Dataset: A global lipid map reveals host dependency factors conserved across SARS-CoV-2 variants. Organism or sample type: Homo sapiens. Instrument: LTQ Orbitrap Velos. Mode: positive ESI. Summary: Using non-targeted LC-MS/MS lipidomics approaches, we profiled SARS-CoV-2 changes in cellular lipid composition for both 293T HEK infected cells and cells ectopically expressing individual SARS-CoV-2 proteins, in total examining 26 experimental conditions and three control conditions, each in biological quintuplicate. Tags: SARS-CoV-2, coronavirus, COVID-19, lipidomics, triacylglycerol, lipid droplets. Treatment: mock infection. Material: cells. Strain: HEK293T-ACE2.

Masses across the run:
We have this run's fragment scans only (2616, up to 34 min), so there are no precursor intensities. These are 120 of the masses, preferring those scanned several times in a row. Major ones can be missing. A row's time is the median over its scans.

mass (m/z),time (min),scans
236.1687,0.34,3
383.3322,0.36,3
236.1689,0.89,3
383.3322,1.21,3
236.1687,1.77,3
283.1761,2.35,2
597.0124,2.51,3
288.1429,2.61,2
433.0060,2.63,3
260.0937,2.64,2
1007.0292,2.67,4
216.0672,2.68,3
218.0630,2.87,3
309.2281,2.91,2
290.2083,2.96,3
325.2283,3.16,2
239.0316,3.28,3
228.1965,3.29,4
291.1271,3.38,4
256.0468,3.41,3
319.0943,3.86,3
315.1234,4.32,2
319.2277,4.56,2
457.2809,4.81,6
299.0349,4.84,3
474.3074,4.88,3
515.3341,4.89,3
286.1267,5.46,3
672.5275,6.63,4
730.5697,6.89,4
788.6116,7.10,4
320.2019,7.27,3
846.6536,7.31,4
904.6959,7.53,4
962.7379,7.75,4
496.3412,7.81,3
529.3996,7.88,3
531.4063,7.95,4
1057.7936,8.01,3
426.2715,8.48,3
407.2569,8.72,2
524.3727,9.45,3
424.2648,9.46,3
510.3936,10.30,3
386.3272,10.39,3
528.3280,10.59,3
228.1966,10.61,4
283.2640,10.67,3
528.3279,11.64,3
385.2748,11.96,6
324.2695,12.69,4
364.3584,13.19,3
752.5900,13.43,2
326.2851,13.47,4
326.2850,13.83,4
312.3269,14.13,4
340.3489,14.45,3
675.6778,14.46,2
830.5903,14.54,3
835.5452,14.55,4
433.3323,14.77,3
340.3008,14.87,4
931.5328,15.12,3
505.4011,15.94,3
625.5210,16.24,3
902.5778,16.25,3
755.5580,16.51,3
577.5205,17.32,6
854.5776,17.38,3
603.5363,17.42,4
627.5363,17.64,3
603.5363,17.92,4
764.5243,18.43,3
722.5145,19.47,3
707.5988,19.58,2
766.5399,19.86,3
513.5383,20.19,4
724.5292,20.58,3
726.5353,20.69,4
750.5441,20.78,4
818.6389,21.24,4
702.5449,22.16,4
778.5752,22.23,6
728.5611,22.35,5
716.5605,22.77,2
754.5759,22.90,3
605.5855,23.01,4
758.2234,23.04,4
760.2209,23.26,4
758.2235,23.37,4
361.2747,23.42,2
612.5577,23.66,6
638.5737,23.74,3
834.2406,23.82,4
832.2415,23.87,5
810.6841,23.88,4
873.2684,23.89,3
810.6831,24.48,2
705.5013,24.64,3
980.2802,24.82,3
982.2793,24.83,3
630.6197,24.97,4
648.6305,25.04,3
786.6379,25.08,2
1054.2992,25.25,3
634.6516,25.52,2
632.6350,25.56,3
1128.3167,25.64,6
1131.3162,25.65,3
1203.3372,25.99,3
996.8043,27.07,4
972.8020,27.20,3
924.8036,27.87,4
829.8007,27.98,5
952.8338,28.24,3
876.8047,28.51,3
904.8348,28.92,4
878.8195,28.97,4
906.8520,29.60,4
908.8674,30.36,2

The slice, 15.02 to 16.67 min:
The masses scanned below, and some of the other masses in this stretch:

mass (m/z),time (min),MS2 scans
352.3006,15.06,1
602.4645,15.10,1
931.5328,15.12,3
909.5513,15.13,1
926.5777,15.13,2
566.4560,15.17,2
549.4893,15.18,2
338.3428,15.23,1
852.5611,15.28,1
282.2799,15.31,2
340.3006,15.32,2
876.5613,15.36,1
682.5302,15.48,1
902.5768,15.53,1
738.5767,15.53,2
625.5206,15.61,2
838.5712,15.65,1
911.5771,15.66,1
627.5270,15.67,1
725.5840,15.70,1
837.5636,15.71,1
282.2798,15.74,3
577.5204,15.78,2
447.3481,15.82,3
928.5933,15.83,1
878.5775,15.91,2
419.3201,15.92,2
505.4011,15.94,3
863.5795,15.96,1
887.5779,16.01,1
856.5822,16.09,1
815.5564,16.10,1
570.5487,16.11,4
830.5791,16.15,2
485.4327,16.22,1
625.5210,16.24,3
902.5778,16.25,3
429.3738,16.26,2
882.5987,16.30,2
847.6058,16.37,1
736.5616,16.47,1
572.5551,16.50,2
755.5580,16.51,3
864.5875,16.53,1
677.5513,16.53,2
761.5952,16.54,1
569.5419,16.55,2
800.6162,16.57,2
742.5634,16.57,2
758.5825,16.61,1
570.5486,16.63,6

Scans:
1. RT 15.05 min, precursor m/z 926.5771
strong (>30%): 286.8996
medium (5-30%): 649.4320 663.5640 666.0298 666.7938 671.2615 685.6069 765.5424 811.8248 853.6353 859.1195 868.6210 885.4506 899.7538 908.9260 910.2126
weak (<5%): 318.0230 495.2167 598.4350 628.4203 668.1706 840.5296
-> Best ion formula, uncertain: C49H85NO13P+. Some main peaks are unassigned, so the spectrum may be mixed.

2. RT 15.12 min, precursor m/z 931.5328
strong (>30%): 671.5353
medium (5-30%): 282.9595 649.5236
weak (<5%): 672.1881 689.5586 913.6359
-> Likely formula C49H81O13P ([M+Na]+, ion C49H81NaO13P+). This scan alone may not settle the call. Estimated probability 0.92.
Assigned peaks:
649.5236 = C43H69O4+

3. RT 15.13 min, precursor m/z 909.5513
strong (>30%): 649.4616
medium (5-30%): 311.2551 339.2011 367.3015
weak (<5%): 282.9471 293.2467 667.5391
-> Elutes with scan 2, and the two masses fit one molecule, C49H81O13P, as [M+Na]+ there and [M+H]+ here. A weak lead: PI 40:7, C49H81O13P, [M+H]+. This scan alone may not settle the call. Estimated probability 0.67.
Assigned peaks:
339.2011 = C15H31O8+
367.3015 = C26H39O+
649.4616 = C38H66O6P+

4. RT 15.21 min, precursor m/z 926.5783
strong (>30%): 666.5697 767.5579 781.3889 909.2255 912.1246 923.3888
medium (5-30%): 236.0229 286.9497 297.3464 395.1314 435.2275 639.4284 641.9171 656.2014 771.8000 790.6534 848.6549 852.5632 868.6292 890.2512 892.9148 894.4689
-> Elutes with scan 2, and together they fit one molecule, C49H81O13P, as [M+Na]+ there and [M+NH4]+ here. That would make the ion C49H85NO13P+.

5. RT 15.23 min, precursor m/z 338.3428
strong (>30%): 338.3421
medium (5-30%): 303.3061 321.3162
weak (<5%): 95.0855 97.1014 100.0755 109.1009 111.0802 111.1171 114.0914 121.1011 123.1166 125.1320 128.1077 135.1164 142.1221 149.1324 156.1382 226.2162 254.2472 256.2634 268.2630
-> A weak lead: FA 22:1 amide, C22H43NO, [M+H]+. Estimated probability 0.50.
Assigned peaks:
95.0855 = C7H11+
97.1014 = C7H13+
100.0755 = C5H10NO+
109.1009 = C8H13+
111.0802 = C7H11O+
111.1171 = C8H15+
114.0914 = C6H12NO+
121.1011 = C9H13+
123.1166 = C9H15+
125.1320 = C9H17+
128.1077 = C7H14NO+
135.1164 = C10H15+
149.1324 = C11H17+
156.1382 = C9H18NO+
256.2634 = C16H34NO+
303.3061 = C22H39+
321.3162 = C22H41O+
338.3421 = C22H44NO+ (precursor)

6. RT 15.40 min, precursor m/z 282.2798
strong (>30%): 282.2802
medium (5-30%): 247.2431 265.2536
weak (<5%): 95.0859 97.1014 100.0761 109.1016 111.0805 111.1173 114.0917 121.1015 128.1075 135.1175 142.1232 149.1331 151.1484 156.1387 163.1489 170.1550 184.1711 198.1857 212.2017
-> A weak lead: FA 18:1 amide, C18H35NO, [M+H]+. Estimated probability 0.56.
Assigned peaks:
95.0859 = C7H11+
97.1014 = C7H13+
100.0761 = C5H10NO+
109.1016 = C8H13+
111.0805 = C7H11O+
111.1173 = C8H15+
114.0917 = C6H12NO+
121.1015 = C9H13+
128.1075 = C7H14NO+
135.1175 = C10H15+
142.1232 = C8H16NO+
149.1331 = C11H17+
151.1484 = C11H19+
156.1387 = C9H18NO+
170.1550 = C10H20NO+
184.1711 = C11H22NO+
198.1857 = C12H24NO+
212.2017 = C13H26NO+
247.2431 = C18H31+
265.2536 = C18H33O+
282.2802 = C18H36NO+ (precursor)

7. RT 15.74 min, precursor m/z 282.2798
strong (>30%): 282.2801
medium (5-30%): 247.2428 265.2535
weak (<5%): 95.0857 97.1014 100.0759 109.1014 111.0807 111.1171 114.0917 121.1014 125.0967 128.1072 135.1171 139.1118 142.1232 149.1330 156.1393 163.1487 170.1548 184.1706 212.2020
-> A weak lead: FA 18:1 amide, C18H35NO, [M+H]+. Estimated probability 0.61.
Assigned peaks:
95.0857 = C7H11+
97.1014 = C7H13+
100.0759 = C5H10NO+
109.1014 = C8H13+
111.0807 = C7H11O+
111.1171 = C8H15+
114.0917 = C6H12NO+
121.1014 = C9H13+
125.0967 = C8H13O+
128.1072 = C7H14NO+
135.1171 = C10H15+
139.1118 = C9H15O+
142.1232 = C8H16NO+
149.1330 = C11H17+
156.1393 = C9H18NO+
170.1548 = C10H20NO+
184.1706 = C11H22NO+
212.2020 = C13H26NO+
247.2428 = C18H31+
265.2535 = C18H33O+
282.2801 = C18H36NO+ (precursor)

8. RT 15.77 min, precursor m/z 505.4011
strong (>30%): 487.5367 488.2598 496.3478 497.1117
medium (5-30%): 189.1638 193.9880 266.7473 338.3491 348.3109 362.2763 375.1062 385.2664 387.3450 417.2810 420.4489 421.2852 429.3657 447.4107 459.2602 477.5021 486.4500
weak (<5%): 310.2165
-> Best ion formula, uncertain: C30H53N2O4+. This scan alone may not settle the call. Some main peaks are unassigned, so the spectrum may be mixed.

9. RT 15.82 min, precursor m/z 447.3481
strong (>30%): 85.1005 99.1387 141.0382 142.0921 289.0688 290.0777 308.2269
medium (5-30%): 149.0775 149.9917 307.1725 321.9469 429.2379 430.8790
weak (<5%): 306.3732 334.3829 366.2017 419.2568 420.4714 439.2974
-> Best ion formula, uncertain: C28H47O4+. Some main peaks are unassigned, so the spectrum may be mixed.

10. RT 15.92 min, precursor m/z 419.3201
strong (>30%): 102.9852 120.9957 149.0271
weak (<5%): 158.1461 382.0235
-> Formula candidates: C23H47O4S+, score 0.46.

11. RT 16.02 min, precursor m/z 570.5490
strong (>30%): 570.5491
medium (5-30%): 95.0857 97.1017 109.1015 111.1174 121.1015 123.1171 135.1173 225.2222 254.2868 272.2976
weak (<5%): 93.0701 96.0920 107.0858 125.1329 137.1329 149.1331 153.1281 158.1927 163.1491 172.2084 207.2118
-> Small ions: 163.1491 C12H19+, 153.1281 C10H17O+, 149.1331 C11H17+, 137.1329 C10H17+, 135.1173 C10H15+, 125.1329 C9H17+, 123.1171 C9H15+, 121.1015 C9H13+, 111.1174 C8H15+, 109.1015 C8H13+, 107.0858 C8H11+, 97.1017 C7H13+, 95.0857 C7H11+, 93.0701 C7H9+.

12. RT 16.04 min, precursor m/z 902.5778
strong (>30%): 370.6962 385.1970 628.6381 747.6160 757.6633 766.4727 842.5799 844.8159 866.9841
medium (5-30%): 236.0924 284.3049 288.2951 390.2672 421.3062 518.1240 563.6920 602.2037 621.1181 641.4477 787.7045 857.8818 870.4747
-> Best ion formula, uncertain: C47H85NO13P+.

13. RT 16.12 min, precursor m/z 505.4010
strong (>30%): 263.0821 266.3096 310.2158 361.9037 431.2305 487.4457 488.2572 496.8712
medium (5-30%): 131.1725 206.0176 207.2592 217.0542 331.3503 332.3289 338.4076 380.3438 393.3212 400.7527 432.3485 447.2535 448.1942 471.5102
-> Best ion formula, uncertain: C30H53N2O4+. This scan alone may not settle the call. Some main peaks are unassigned, so the spectrum may be mixed.

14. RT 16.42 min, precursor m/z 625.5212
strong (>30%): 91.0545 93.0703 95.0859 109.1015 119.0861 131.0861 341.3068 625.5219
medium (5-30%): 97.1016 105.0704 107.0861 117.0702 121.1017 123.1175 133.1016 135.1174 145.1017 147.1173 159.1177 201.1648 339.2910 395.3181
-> Best ion formula, uncertain: C41H69O4+.
Assigned peaks:
91.0545 = C7H7+
93.0703 = C7H9+
95.0859 = C7H11+
97.1016 = C7H13+
105.0704 = C8H9+
107.0861 = C8H11+
109.1015 = C8H13+
117.0702 = C9H9+
119.0861 = C9H11+
121.1017 = C9H13+
123.1175 = C9H15+
131.0861 = C10H11+
133.1016 = C10H13+
135.1174 = C10H15+
145.1017 = C11H13+
147.1173 = C11H15+
159.1177 = C12H15+
201.1648 = C15H21+
339.2910 = C21H39O3+
341.3068 = C21H41O3+
395.3181 = C24H43O4+
625.5219 = C41H69O4+ (precursor)

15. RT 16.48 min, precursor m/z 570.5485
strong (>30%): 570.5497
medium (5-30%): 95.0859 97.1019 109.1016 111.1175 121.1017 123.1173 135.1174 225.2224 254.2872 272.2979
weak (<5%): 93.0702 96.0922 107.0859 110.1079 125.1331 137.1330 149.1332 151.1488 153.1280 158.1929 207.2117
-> Best ion formula, uncertain: C35H72NO4+. This scan alone may not settle the call. Estimated probability 0.69.
Assigned peaks:
93.0702 = C7H9+
95.0859 = C7H11+
97.1019 = C7H13+
107.0859 = C8H11+
109.1016 = C8H13+
111.1175 = C8H15+
121.1017 = C9H13+
123.1173 = C9H15+
125.1331 = C9H17+
135.1174 = C10H15+
137.1330 = C10H17+
149.1332 = C11H17+
151.1488 = C11H19+
153.1280 = C10H17O+
207.2117 = C15H27+
225.2224 = C15H29O+
570.5497 = C35H72NO4+ (precursor)

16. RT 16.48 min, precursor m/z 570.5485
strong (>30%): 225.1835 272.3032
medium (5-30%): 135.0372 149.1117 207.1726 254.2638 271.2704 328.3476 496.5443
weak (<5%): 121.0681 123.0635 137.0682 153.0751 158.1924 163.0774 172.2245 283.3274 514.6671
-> Best ion formula, uncertain: C35H72NO4+. This scan alone may not settle the call. Some main peaks are unassigned, so the spectrum may be mixed.

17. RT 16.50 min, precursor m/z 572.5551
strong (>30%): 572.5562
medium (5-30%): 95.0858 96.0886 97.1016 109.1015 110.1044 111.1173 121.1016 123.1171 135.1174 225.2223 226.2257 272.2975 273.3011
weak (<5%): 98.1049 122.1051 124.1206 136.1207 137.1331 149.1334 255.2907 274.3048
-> Small ions: 149.1334 C11H17+, 137.1331 C10H17+, 135.1174 C10H15+, 123.1171 C9H15+, 121.1016 C9H13+, 111.1173 C8H15+, 109.1015 C8H13+, 97.1016 C7H13+, 95.0858 C7H11+.

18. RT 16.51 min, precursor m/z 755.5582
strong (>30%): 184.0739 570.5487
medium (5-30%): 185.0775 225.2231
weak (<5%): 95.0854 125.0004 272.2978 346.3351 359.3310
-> Formula candidates: C45H75N2O7+, score 0.08.

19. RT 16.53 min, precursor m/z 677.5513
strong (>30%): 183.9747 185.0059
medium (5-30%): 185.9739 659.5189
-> Likely inorganic or metal-containing ion. Estimated probability 0.65.

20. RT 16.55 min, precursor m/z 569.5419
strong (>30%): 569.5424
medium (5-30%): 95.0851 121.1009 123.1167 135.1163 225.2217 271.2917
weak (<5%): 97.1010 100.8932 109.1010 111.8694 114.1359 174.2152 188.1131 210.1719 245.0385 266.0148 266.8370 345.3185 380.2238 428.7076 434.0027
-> Small ions: 123.1167 C9H15+, 121.1009 C9H13+, 109.1010 C8H13+, 97.1010 C7H13+.

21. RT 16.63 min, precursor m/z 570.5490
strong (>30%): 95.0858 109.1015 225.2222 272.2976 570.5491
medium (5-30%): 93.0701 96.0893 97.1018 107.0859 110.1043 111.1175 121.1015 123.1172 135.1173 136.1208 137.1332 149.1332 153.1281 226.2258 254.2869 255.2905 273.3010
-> Best ion formula, uncertain: C35H72NO4+. This scan alone may not settle the call. Estimated probability 0.69.
Assigned peaks:
93.0701 = C7H9+
95.0858 = C7H11+
97.1018 = C7H13+
107.0859 = C8H11+
109.1015 = C8H13+
111.1175 = C8H15+
121.1015 = C9H13+
123.1172 = C9H15+
135.1173 = C10H15+
137.1332 = C10H17+
149.1332 = C11H17+
153.1281 = C10H17O+
225.2222 = C15H29O+
570.5491 = C35H72NO4+ (precursor)

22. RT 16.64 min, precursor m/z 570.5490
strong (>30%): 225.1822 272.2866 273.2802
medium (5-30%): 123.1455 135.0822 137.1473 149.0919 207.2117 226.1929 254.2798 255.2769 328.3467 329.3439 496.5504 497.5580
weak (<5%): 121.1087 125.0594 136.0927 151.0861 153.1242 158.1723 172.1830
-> Best ion formula, uncertain: C35H72NO4+. This scan alone may not settle the call. Some main peaks are unassigned, so the spectrum may be mixed.

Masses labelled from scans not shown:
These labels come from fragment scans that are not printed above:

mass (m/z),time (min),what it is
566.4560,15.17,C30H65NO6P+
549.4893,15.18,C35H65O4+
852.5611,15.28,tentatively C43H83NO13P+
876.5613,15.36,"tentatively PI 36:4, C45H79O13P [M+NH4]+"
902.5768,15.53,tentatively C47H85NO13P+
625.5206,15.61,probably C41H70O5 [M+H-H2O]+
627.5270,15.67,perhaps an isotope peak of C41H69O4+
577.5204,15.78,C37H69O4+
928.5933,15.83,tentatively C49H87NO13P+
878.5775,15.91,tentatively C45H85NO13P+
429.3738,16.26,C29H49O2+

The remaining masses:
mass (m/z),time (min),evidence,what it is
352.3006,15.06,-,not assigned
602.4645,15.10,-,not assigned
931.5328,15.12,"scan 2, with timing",probably [M+Na]+ of the molecule that gives 909.5513 (tentatively PI 40:7)
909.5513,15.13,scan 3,"tentatively PI 40:7, C49H81O13P [M+H]+"
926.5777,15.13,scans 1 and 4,tentatively C49H85NO13P+ (the spectrum may be mixed)
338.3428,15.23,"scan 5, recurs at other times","tentatively FA 22:1 amide, C22H43NO [M+H]+, usually a lab contaminant (perhaps background, or a peak's tail)"
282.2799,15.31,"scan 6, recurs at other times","tentatively FA 18:1 amide, C18H35NO [M+H]+, usually a lab contaminant (perhaps background, or a peak's tail)"
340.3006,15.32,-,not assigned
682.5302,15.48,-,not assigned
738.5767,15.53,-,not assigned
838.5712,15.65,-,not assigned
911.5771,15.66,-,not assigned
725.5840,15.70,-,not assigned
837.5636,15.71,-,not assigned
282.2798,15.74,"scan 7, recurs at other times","tentatively FA 18:1 amide, C18H35NO [M+H]+, usually a lab contaminant (perhaps background, or a peak's tail)"
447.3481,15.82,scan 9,tentatively C28H47O4+ (the spectrum may be mixed)
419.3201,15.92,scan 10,not assigned
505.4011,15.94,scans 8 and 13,tentatively C30H53N2O4+ (the spectrum may be mixed)
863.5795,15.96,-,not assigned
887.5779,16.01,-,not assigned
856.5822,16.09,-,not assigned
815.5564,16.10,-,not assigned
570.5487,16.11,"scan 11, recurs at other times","not assigned (perhaps background, or a peak's tail)"
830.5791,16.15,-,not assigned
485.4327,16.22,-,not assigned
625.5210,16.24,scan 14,tentatively C41H69O4+
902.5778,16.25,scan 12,tentatively C47H85NO13P+
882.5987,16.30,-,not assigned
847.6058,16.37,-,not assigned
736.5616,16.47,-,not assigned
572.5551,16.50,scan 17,not assigned
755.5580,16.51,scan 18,not assigned
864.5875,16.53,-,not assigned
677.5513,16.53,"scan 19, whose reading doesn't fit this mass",not assigned
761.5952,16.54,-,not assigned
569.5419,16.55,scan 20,not assigned
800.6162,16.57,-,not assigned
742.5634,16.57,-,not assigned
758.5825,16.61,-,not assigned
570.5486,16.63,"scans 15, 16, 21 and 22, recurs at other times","tentatively C35H72NO4+ (perhaps background, or a peak's tail)"

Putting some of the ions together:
- At 15.13 min, 2 masses probably come from one molecule, tentatively PI 40:7 (C49H81O13P): 909.5513 [M+H]+ and 931.5328 [M+Na]+.